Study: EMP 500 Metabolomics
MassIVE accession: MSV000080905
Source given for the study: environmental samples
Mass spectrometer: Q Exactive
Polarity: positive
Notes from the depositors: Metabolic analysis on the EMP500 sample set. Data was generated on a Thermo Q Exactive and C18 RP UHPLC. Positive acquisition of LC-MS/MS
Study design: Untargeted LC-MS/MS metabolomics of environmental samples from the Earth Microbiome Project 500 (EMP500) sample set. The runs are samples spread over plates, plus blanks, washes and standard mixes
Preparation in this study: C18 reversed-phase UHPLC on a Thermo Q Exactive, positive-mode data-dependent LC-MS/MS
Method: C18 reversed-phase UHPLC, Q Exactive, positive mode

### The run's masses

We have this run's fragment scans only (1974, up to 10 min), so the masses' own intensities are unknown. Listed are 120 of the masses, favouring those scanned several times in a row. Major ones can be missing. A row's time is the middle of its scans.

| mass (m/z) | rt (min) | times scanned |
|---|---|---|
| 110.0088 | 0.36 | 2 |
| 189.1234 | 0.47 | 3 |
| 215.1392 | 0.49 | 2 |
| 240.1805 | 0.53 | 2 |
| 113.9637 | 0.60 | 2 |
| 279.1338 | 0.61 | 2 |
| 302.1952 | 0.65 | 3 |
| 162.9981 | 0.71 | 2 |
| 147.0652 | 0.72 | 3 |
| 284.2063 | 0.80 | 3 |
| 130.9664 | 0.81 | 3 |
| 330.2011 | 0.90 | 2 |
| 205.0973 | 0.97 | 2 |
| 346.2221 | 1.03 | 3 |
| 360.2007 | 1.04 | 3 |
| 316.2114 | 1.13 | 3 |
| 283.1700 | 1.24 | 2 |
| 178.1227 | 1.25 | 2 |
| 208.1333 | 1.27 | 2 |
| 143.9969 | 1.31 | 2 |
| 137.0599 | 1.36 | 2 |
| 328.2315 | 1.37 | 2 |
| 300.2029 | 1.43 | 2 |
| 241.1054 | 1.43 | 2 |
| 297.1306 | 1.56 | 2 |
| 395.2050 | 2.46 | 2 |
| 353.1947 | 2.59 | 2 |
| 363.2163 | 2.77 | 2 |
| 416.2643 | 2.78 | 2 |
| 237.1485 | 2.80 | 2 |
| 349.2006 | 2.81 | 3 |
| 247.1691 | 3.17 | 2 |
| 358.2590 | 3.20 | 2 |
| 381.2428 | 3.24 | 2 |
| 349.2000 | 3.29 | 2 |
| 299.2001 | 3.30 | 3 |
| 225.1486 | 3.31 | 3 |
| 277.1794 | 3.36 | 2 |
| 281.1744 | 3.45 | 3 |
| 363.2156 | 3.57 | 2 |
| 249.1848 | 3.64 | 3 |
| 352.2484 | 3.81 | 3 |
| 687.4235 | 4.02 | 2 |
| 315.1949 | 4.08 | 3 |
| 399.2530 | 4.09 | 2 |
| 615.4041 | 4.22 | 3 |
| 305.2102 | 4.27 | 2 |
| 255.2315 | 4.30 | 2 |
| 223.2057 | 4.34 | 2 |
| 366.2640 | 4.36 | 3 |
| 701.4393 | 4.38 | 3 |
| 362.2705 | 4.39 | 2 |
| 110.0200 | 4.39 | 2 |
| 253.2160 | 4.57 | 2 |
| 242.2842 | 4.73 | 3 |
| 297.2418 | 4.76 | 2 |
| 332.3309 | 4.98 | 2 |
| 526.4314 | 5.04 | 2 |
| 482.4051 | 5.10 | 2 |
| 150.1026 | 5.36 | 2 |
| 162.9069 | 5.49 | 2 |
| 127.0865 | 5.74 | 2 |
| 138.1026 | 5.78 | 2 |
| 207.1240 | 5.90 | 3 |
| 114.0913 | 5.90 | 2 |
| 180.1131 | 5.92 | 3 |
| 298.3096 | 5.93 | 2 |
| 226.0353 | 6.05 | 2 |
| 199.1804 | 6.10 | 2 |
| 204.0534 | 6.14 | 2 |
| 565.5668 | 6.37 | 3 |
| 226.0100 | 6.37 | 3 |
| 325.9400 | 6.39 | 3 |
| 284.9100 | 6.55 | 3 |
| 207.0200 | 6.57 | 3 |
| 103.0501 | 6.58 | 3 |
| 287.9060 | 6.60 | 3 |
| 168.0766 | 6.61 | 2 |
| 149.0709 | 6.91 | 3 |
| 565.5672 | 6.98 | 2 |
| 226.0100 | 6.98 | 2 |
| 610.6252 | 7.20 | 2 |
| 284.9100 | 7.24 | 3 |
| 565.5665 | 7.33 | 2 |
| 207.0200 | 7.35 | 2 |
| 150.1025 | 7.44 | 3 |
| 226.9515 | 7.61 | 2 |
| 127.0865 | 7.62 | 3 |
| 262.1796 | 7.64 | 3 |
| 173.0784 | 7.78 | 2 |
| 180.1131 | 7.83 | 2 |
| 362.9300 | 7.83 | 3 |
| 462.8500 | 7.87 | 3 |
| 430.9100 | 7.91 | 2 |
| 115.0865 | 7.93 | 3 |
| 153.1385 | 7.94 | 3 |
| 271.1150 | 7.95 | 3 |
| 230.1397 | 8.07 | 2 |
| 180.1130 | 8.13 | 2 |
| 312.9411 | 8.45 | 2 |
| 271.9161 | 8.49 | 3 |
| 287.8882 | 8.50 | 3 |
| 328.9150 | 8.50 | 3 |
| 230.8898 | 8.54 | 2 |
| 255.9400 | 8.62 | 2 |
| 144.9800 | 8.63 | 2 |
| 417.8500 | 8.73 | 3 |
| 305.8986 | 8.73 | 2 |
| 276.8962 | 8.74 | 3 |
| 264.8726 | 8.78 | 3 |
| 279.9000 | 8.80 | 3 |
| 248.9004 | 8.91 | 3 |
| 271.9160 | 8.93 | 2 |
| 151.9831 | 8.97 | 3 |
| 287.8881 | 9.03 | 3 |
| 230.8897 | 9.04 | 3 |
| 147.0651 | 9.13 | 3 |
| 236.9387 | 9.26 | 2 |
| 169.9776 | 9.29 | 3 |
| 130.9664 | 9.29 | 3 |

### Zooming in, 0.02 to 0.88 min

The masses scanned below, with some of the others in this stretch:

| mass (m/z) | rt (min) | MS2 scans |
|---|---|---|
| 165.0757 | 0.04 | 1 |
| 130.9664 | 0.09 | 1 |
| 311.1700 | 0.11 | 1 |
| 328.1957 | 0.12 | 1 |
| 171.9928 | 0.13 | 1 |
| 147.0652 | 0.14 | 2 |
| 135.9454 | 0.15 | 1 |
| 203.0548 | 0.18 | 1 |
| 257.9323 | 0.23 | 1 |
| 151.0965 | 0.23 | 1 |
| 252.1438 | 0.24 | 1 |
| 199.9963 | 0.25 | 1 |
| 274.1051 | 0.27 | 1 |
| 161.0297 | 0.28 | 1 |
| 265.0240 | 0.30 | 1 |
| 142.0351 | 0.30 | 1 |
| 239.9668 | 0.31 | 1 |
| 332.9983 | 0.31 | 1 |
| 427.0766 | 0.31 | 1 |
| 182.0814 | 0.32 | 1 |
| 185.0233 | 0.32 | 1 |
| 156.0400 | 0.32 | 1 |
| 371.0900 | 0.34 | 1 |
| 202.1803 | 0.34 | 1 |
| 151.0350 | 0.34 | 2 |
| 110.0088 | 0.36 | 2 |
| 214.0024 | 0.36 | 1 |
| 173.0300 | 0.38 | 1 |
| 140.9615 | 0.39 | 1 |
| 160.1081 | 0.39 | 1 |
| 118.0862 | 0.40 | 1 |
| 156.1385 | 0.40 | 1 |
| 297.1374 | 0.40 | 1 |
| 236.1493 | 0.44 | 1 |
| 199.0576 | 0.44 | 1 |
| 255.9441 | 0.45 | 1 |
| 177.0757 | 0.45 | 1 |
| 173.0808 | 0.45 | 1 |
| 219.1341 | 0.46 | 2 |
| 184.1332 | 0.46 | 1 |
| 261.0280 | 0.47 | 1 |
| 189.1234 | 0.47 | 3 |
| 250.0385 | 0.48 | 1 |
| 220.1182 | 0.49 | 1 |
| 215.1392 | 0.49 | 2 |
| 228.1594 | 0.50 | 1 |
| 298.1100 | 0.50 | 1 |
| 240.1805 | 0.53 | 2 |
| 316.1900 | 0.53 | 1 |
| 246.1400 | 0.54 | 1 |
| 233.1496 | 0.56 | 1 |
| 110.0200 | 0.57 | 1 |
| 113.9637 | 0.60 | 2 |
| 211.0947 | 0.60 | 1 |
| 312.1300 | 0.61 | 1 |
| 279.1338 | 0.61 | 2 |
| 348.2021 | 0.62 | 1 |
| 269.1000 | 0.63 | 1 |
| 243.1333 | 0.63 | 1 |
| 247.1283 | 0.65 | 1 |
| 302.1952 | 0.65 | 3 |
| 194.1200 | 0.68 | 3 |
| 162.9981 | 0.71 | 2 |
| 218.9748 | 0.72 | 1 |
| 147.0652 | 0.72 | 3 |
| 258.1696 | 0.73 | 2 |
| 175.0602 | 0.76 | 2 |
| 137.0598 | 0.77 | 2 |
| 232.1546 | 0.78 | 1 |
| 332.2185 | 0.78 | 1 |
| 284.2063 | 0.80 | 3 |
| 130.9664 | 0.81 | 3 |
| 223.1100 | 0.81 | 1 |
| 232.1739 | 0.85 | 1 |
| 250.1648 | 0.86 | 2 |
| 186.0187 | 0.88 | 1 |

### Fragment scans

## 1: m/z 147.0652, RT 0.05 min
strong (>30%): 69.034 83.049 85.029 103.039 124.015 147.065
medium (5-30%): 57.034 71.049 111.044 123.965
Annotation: Composition C6H11O4+; not identified further. Estimated probability 1.00.
Peaks: 57.034: C3H5O+ loss of C3H6O3 | 69.034: C4H5O+ loss of C2H6O3 | 71.049: C4H7O+ loss of C2H4O3 | 83.049: C5H7O+ loss of CH2O2 + H2O | 85.029: C4H5O2+ loss of C2H6O2 | 103.039: C4H7O3+ loss of C2H4O | 111.044: C6H7O2+ loss of 2 H2O | 147.065: C6H11O4+ precursor

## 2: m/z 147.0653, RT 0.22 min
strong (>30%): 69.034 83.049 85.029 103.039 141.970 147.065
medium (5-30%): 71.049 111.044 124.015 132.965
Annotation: Composition C6H11O4+; not identified further. Estimated probability 1.00.
Peaks: 69.034: C4H5O+ loss of C2H6O3 | 71.049: C4H7O+ loss of C2H4O3 | 83.049: C5H7O+ loss of CH2O2 + H2O | 85.029: C4H5O2+ loss of C2H6O2 | 103.039: C4H7O3+ loss of C2H4O | 111.044: C6H7O2+ loss of 2 H2O | 147.065: C6H11O4+ precursor

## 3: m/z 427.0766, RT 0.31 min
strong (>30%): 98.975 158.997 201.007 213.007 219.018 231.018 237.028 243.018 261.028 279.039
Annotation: Ranked ion formulas (unconfirmed): C11H25O13P2+, score 0.09.

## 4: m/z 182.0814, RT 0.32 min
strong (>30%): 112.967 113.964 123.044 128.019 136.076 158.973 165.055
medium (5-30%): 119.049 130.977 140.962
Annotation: Tentatively Tyrosine, NC(Cc1ccc(O)cc1)C(=O)O (C9H11NO3, [M+H]+). Some main peaks are unassigned, so the spectrum may be mixed.

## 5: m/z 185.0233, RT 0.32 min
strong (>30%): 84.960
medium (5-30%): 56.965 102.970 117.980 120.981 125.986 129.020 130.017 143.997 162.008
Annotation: Reads as calcium adduct ion (CaC5H9N2O3+). Estimated probability 0.72.

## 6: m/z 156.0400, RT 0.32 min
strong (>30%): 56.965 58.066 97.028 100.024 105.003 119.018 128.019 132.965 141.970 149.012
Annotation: No confident match or formula.

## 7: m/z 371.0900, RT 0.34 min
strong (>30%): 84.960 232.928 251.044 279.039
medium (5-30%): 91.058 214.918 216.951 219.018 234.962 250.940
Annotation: Not annotated.

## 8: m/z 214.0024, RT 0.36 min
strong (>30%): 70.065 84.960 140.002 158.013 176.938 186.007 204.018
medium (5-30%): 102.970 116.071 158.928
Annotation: Reads as inorganic or metal-containing ion. A better scan would help confirm this. Estimated probability 0.67.

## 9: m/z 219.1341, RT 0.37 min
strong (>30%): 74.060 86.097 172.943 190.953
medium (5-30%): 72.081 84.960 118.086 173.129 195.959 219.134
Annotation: Likely formula C9H18N2O4 ([M+H]+, ion C9H19N2O4+). Estimated probability 0.93. Class: Carboxylic acids and derivatives.
Peaks: 72.081: C4H10N+ | 74.060: C3H8NO+ | 86.097: C5H12N+ | 118.086: C5H12NO2+ | 173.129: C8H17N2O2+ loss of CH2O2 | 219.134: C9H19N2O4+ precursor

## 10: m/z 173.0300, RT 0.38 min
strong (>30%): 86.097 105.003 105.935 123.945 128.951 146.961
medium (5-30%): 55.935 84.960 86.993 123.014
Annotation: Unknown.

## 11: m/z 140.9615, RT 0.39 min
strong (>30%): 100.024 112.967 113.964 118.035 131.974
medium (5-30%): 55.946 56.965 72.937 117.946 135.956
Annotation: Reads as iron adduct ion (FeC2H3N3O+). Estimated probability 0.97.

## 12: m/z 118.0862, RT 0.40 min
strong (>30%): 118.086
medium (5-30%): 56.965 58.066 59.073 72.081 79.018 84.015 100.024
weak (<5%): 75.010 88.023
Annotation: Composition C5H12NO2+; not identified further.

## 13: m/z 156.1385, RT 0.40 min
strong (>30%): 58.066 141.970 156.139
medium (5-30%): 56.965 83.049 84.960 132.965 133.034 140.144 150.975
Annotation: Likely formula C9H17NO ([M+H]+, ion C9H18NO+).

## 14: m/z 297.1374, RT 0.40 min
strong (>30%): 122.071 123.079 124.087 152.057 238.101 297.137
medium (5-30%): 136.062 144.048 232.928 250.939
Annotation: Best ion formula, uncertain: C13H21N4O2S+. Estimated probability 0.53.
Peaks: 122.071: C6H8N3+ | 123.079: C6H9N3+• | 124.087: C6H10N3+ | 144.048: C6H10NOS+ | 238.101: C11H16N3OS+ loss of C2H5NO | 297.137: C13H21N4O2S+ precursor

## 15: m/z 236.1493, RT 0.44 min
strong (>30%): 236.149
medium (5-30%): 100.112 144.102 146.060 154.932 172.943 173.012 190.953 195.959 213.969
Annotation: Best ion formula, uncertain: C10H22NO5+. A better scan would help confirm this.

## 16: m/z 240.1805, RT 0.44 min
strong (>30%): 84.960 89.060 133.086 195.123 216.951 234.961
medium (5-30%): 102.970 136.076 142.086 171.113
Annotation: Composition C10H26NO5+; not identified further. Some main peaks are unassigned, so the spectrum may be mixed.

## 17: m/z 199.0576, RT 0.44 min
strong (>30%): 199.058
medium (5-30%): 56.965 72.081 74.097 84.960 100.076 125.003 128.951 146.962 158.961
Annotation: Not annotated.

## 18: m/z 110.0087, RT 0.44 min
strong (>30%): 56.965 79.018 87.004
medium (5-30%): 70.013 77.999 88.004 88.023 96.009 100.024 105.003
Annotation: Reads as magnesium adduct ion (MgC3H4NO2+). Estimated probability 0.94.

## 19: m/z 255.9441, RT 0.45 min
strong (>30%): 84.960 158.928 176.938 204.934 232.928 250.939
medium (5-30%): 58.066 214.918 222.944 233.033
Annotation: Reads as inorganic or metal-containing ion. Estimated probability 0.80.

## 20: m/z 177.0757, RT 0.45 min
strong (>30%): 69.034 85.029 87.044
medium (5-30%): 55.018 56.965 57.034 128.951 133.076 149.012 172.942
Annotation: Best ion formula, uncertain: C7H13O5+. Estimated probability 0.81.
Peaks: 55.018: C3H3O+ | 57.034: C3H5O+ | 69.034: C4H5O+ | 85.029: C4H5O2+ loss of C3H8O3 | 87.044: C4H7O2+ loss of C3H6O3

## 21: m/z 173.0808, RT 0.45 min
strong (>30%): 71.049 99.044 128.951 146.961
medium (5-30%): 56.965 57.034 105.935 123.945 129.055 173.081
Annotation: Best ion formula, uncertain: C8H13O4+.

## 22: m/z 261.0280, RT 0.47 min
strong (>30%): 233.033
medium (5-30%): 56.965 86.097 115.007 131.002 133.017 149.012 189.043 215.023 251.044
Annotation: Reads as metal adduct ion. Estimated probability 0.83.

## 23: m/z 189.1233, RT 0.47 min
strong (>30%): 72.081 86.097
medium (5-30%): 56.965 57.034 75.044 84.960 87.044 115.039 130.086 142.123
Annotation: Likely formula C8H16N2O3 ([M+H]+, ion C8H17N2O3+). Estimated probability 0.92.
Peaks: 57.034: C3H5O+ | 72.081: C4H10N+ | 75.044: C3H7O2+ | 86.097: C5H12N+ | 87.044: C4H7O2+ | 115.039: C5H7O3+ loss of C3H10N2 | 130.086: C6H12NO2+ loss of C2H5NO

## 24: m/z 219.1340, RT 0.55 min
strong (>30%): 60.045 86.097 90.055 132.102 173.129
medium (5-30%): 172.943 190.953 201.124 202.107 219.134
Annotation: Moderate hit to Serylleucine, CC(C)CC(NC(=O)C(N)CO)C(=O)O; C9H18N2O4 as [M+H]+. The formula is firmer than the structure.
Peaks: 60.045: C2H6NO+ | 86.097: C5H12N+ | 90.055: C3H8NO2+ | 132.102: C6H14NO2+ loss of C3H5NO2 | 173.129: C8H17N2O2+ loss of CH2O2 | 201.124: C9H17N2O3+ loss of H2O | 202.107: C9H16NO4+ loss of NH3 | 219.134: C9H19N2O4+ precursor

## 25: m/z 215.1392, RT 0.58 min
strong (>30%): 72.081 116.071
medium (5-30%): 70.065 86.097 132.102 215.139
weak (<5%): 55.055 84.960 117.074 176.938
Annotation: [M+H]+, C10H18N2O3, NC(C(=O)N1CCCC1C(=O)O)C(C)C, Valylproline [level 2].
Peaks: 55.055: C4H7+ | 70.065: C4H8N+ pyrrolinium (proline/pyrrolidine immonium) | 72.081: C4H10N+ valine immonium | 86.097: C5H12N+ | 116.071: C5H10NO2+ from *N1CCCC1C(=O)O | 215.139: C10H19N2O3+ precursor

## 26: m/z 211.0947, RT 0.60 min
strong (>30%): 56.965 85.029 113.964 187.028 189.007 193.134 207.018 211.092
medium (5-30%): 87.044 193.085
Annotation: Neutral losses: H2O to 193.085. Low-mass fragments fit 87.044 C4H7O2+, 85.029 C4H5O2+.

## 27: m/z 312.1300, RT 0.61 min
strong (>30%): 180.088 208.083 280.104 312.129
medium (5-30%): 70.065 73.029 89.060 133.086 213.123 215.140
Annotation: Tentatively N2,N2-Dimethylguanosine, CN(C)c1nc2c(ncn2C2OC(CO)C(O)C2O)c(=O)[nH]1 or a related isomer (C12H17N5O5, [M+H]+). Estimated probability 0.50. Class: Purine nucleosides. A better scan would help confirm this.
Ranked candidates for C12H17N5O5 [M+H]+: N2,N2-Dimethylguanosine, CN(C)c1nc2c(ncn2C2OC(CO)C(O)C2O)c(=O)[nH]1 (0.16) | OCCNc1ncnc2c1ncn2C1OC(CO)C(O)C1O (0.03) | none of these (0.81)
Peaks: 70.065: C4H8N+ | 73.029: C3H5O2+ | 89.060: C4H9O2+ | 133.086: C6H13O3+ | 180.088: C7H10N5O+ | 208.083: C8H10N5O2+ | 213.123: C10H17N2O3+ loss of C2HN3O2 | 280.104: C11H14N5O4+ loss of CH4O | 312.129: C12H18N5O5+ precursor

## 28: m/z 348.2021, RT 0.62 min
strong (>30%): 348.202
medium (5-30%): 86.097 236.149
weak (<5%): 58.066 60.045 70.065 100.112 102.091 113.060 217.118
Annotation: Best ion formula, uncertain: C16H30NO7+. The call may need more than this one scan. Estimated probability 0.57.
Peaks: 113.060: C6H9O2+ | 236.149: C10H22NO5+ | 348.202: C16H30NO7+ precursor

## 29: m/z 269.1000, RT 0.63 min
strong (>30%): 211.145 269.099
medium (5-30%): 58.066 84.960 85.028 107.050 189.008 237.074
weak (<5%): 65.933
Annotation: Best ion formula, uncertain: C11H18NaO6+. Another ion of the same compound would help confirm this.

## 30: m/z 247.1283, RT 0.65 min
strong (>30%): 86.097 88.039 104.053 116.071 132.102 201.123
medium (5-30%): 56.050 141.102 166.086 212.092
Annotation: Tentatively Asp-Ile, CCC(C)C(NC(=O)C(N)CC(=O)O)C(=O)O or a related isomer (C10H18N2O5, [M+H]+). Estimated probability 0.60. Class: Carboxylic acids and derivatives.
Peaks: 56.050: C3H6N+ | 86.097: C5H12N+ | 88.039: C3H6NO2+ | 116.071: C5H10NO2+ | 132.102: C6H14NO2+ | 141.102: C7H13N2O+ | 166.086: C9H12NO2+ | 201.123: C9H17N2O3+ loss of CH2O2 | 212.092: C10H14NO4+ loss of H2O + NH3

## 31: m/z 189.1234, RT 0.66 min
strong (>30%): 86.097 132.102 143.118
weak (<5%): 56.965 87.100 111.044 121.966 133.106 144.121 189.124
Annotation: Likely formula C8H16N2O3 ([M+H]+, ion C8H17N2O3+). Estimated probability 0.97. Class: Carboxylic acids and derivatives.
Ranked candidates for C8H16N2O3 [M+H]+: Gly-Ile, CCC(C)C(NC(=O)CN)C(=O)O (0.15) | Gly-Leu, CC(C)CC(NC(=O)CN)C(=O)O (0.12) | none of these (0.73)
Peaks: 86.097: C5H12N+ | 132.102: C6H14NO2+ loss of C2H3NO | 143.118: C7H15N2O+ loss of CH2O2 | 189.124: C8H17N2O3+ precursor

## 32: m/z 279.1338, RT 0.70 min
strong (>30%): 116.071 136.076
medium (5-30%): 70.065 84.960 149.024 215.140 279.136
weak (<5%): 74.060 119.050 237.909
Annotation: tyrosyl-proline, C14H18N2O4, [M+H]+, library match (level 2). SMILES NC(Cc1ccc(O)cc1)C(=O)N1CCCC1C(=O)O.
Peaks: 70.065: C4H8N+ pyrrolinium (proline/pyrrolidine immonium) | 116.071: C5H10NO2+ from *N1CCCC1C(=O)O | 119.050: C8H7O+ | 136.076: C8H10NO+ tyrosine immonium | 149.024: C8H5O3+ | 279.136: C14H19N2O4+ precursor

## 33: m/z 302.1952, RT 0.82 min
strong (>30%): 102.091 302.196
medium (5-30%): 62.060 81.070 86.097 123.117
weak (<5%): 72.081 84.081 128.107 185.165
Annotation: Tentatively CC1(C)CC(OC(=O)CCC(=O)O)CC(C)(C)N1CCO (C15H27NO5, [M+H]+). Estimated probability 0.65.
Ranked candidates for C15H27NO5 [M+H]+: CC1(C)CC(OC(=O)CCC(=O)O)CC(C)(C)N1CCO (0.65) | CC1(C)CC(O)CC(C)(C)N1CCOC(=O)CCC(=O)O (0.05) | CCON1C(C)(C)CC(OC(=O)CCC(=O)O)CC1(C)C (0.04) | CC(O)N1C(C)(C)CC(OC(=O)CCC(=O)O)CC1(C)C (0.03) | none of these (0.23)
Peaks: 62.060: C2H8NO+ | 81.070: C6H9+ | 86.097: C5H12N+ | 102.091: C5H12NO+ | 123.117: C9H15+ | 302.196: C15H28NO5+ precursor

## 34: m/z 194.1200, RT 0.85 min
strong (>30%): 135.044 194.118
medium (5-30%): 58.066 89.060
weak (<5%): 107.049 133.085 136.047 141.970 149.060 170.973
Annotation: Likely formula C11H15NO2 ([M+H]+, ion C11H16NO2+). Estimated probability 0.84.
Ranked candidates for C11H15NO2 [M+H]+: Butyl 4-aminobenzoate, CCCCOC(=O)c1ccc(N)cc1 (0.20) | pentyl pyridine-4-carboxylate, CCCCCOC(=O)c1ccncc1 (0.04) | none of these (0.76)
Peaks: 58.066: C3H8N+ | 107.049: C7H7O+ loss of C4H9NO | 135.044: C8H7O2+ loss of C3H9N | 194.118: C11H16NO2+ precursor

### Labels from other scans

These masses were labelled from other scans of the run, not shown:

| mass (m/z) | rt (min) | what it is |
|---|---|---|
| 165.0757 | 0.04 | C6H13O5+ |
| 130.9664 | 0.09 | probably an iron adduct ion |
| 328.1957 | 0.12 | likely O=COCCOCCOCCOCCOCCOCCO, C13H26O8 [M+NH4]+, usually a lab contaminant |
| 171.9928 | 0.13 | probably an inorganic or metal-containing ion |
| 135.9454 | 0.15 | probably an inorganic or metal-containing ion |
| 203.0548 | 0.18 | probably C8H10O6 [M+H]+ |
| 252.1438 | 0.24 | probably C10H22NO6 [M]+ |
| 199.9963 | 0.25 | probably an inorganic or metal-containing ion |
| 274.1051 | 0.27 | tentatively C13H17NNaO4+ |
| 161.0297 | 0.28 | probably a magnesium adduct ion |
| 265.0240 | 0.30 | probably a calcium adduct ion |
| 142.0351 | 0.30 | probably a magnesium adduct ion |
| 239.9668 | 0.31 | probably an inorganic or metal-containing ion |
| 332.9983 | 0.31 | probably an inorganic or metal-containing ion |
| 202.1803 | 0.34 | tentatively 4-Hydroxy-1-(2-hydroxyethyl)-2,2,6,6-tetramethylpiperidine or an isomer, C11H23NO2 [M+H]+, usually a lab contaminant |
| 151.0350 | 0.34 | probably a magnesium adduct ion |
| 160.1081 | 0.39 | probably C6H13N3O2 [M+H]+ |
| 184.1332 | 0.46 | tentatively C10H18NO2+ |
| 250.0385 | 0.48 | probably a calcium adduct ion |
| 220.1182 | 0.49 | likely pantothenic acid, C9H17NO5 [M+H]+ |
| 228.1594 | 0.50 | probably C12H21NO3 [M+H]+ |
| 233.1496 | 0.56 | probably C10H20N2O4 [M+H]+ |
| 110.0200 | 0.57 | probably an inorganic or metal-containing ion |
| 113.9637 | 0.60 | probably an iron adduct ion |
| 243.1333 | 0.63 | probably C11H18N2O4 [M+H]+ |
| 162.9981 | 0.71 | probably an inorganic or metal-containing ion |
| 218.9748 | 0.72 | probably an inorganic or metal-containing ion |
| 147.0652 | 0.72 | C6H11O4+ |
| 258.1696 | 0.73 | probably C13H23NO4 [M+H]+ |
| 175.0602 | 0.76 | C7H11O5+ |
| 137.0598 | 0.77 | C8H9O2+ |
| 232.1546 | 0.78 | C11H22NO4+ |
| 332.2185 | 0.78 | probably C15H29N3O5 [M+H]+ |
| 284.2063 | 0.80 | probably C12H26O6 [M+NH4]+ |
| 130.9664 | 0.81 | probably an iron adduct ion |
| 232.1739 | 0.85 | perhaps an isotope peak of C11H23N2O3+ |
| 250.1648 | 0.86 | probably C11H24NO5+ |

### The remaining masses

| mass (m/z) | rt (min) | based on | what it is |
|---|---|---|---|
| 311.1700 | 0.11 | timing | probably [M+H]+ of the molecule that gives 328.1957 (likely O=COCCOCCOCCOCCOCCOCCO), usually a lab contaminant |
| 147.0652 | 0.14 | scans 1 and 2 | C6H11O4+ |
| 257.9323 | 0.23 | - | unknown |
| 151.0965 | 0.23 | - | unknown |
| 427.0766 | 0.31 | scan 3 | unknown |
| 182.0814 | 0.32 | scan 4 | tentatively Tyrosine, C9H11NO3 [M+H]+ (the spectrum may be mixed) |
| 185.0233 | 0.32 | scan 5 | probably a calcium adduct ion |
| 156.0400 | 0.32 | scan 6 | unknown |
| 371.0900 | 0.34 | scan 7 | unknown |
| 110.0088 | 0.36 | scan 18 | probably a magnesium adduct ion |
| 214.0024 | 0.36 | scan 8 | probably an inorganic or metal-containing ion |
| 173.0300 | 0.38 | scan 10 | unknown |
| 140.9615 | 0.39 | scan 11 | probably an iron adduct ion |
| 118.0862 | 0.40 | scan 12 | probably C5H12NO2+ |
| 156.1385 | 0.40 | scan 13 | probably C9H17NO [M+H]+ |
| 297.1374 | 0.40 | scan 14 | tentatively C13H21N4O2S+ |
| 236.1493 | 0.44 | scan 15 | tentatively C10H22NO5+ |
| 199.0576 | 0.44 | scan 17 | unknown |
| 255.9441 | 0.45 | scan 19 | probably an inorganic or metal-containing ion |
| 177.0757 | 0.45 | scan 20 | tentatively C7H13O5+ |
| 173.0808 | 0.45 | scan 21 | tentatively C8H13O4+ |
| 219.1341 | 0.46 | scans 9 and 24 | tentatively Serylleucine or an isomer, C9H18N2O4 [M+H]+ |
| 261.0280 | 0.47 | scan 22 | probably a metal adduct ion |
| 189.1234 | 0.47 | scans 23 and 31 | probably C8H16N2O3 [M+H]+ |
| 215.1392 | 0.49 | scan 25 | putatively Valylproline, C10H18N2O3 [M+H]+ |
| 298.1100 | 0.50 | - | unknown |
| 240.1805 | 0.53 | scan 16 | probably C10H26NO5+ (the spectrum may be mixed) |
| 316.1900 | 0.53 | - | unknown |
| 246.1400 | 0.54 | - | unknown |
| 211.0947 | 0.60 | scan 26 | unknown |
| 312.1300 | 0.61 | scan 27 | tentatively N2,N2-Dimethylguanosine or an isomer, C12H17N5O5 [M+H]+ |
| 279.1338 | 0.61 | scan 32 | putatively tyrosyl-proline, C14H18N2O4 [M+H]+ |
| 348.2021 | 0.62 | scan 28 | tentatively C16H30NO7+ |
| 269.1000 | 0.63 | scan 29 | tentatively C11H18NaO6+ |
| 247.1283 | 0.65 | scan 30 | tentatively Asp-Ile or an isomer, C10H18N2O5 [M+H]+ |
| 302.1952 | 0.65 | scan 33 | tentatively CC1(C)CC(OC(=O)CCC(=O)O)CC(C)(C)N1CCO, C15H27NO5 [M+H]+, usually a lab contaminant |
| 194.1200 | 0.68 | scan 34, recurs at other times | probably C11H15NO2 [M+H]+ (perhaps background, or a peak's tail) |
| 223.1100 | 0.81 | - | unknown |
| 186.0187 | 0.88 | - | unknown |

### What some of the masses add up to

- At 0.12 min, 2 masses probably come from one molecule, likely O=COCCOCCOCCOCCOCCOCCO (C13H26O8), usually a lab contaminant: 328.1957 [M+NH4]+ and 311.1700 [M+H]+.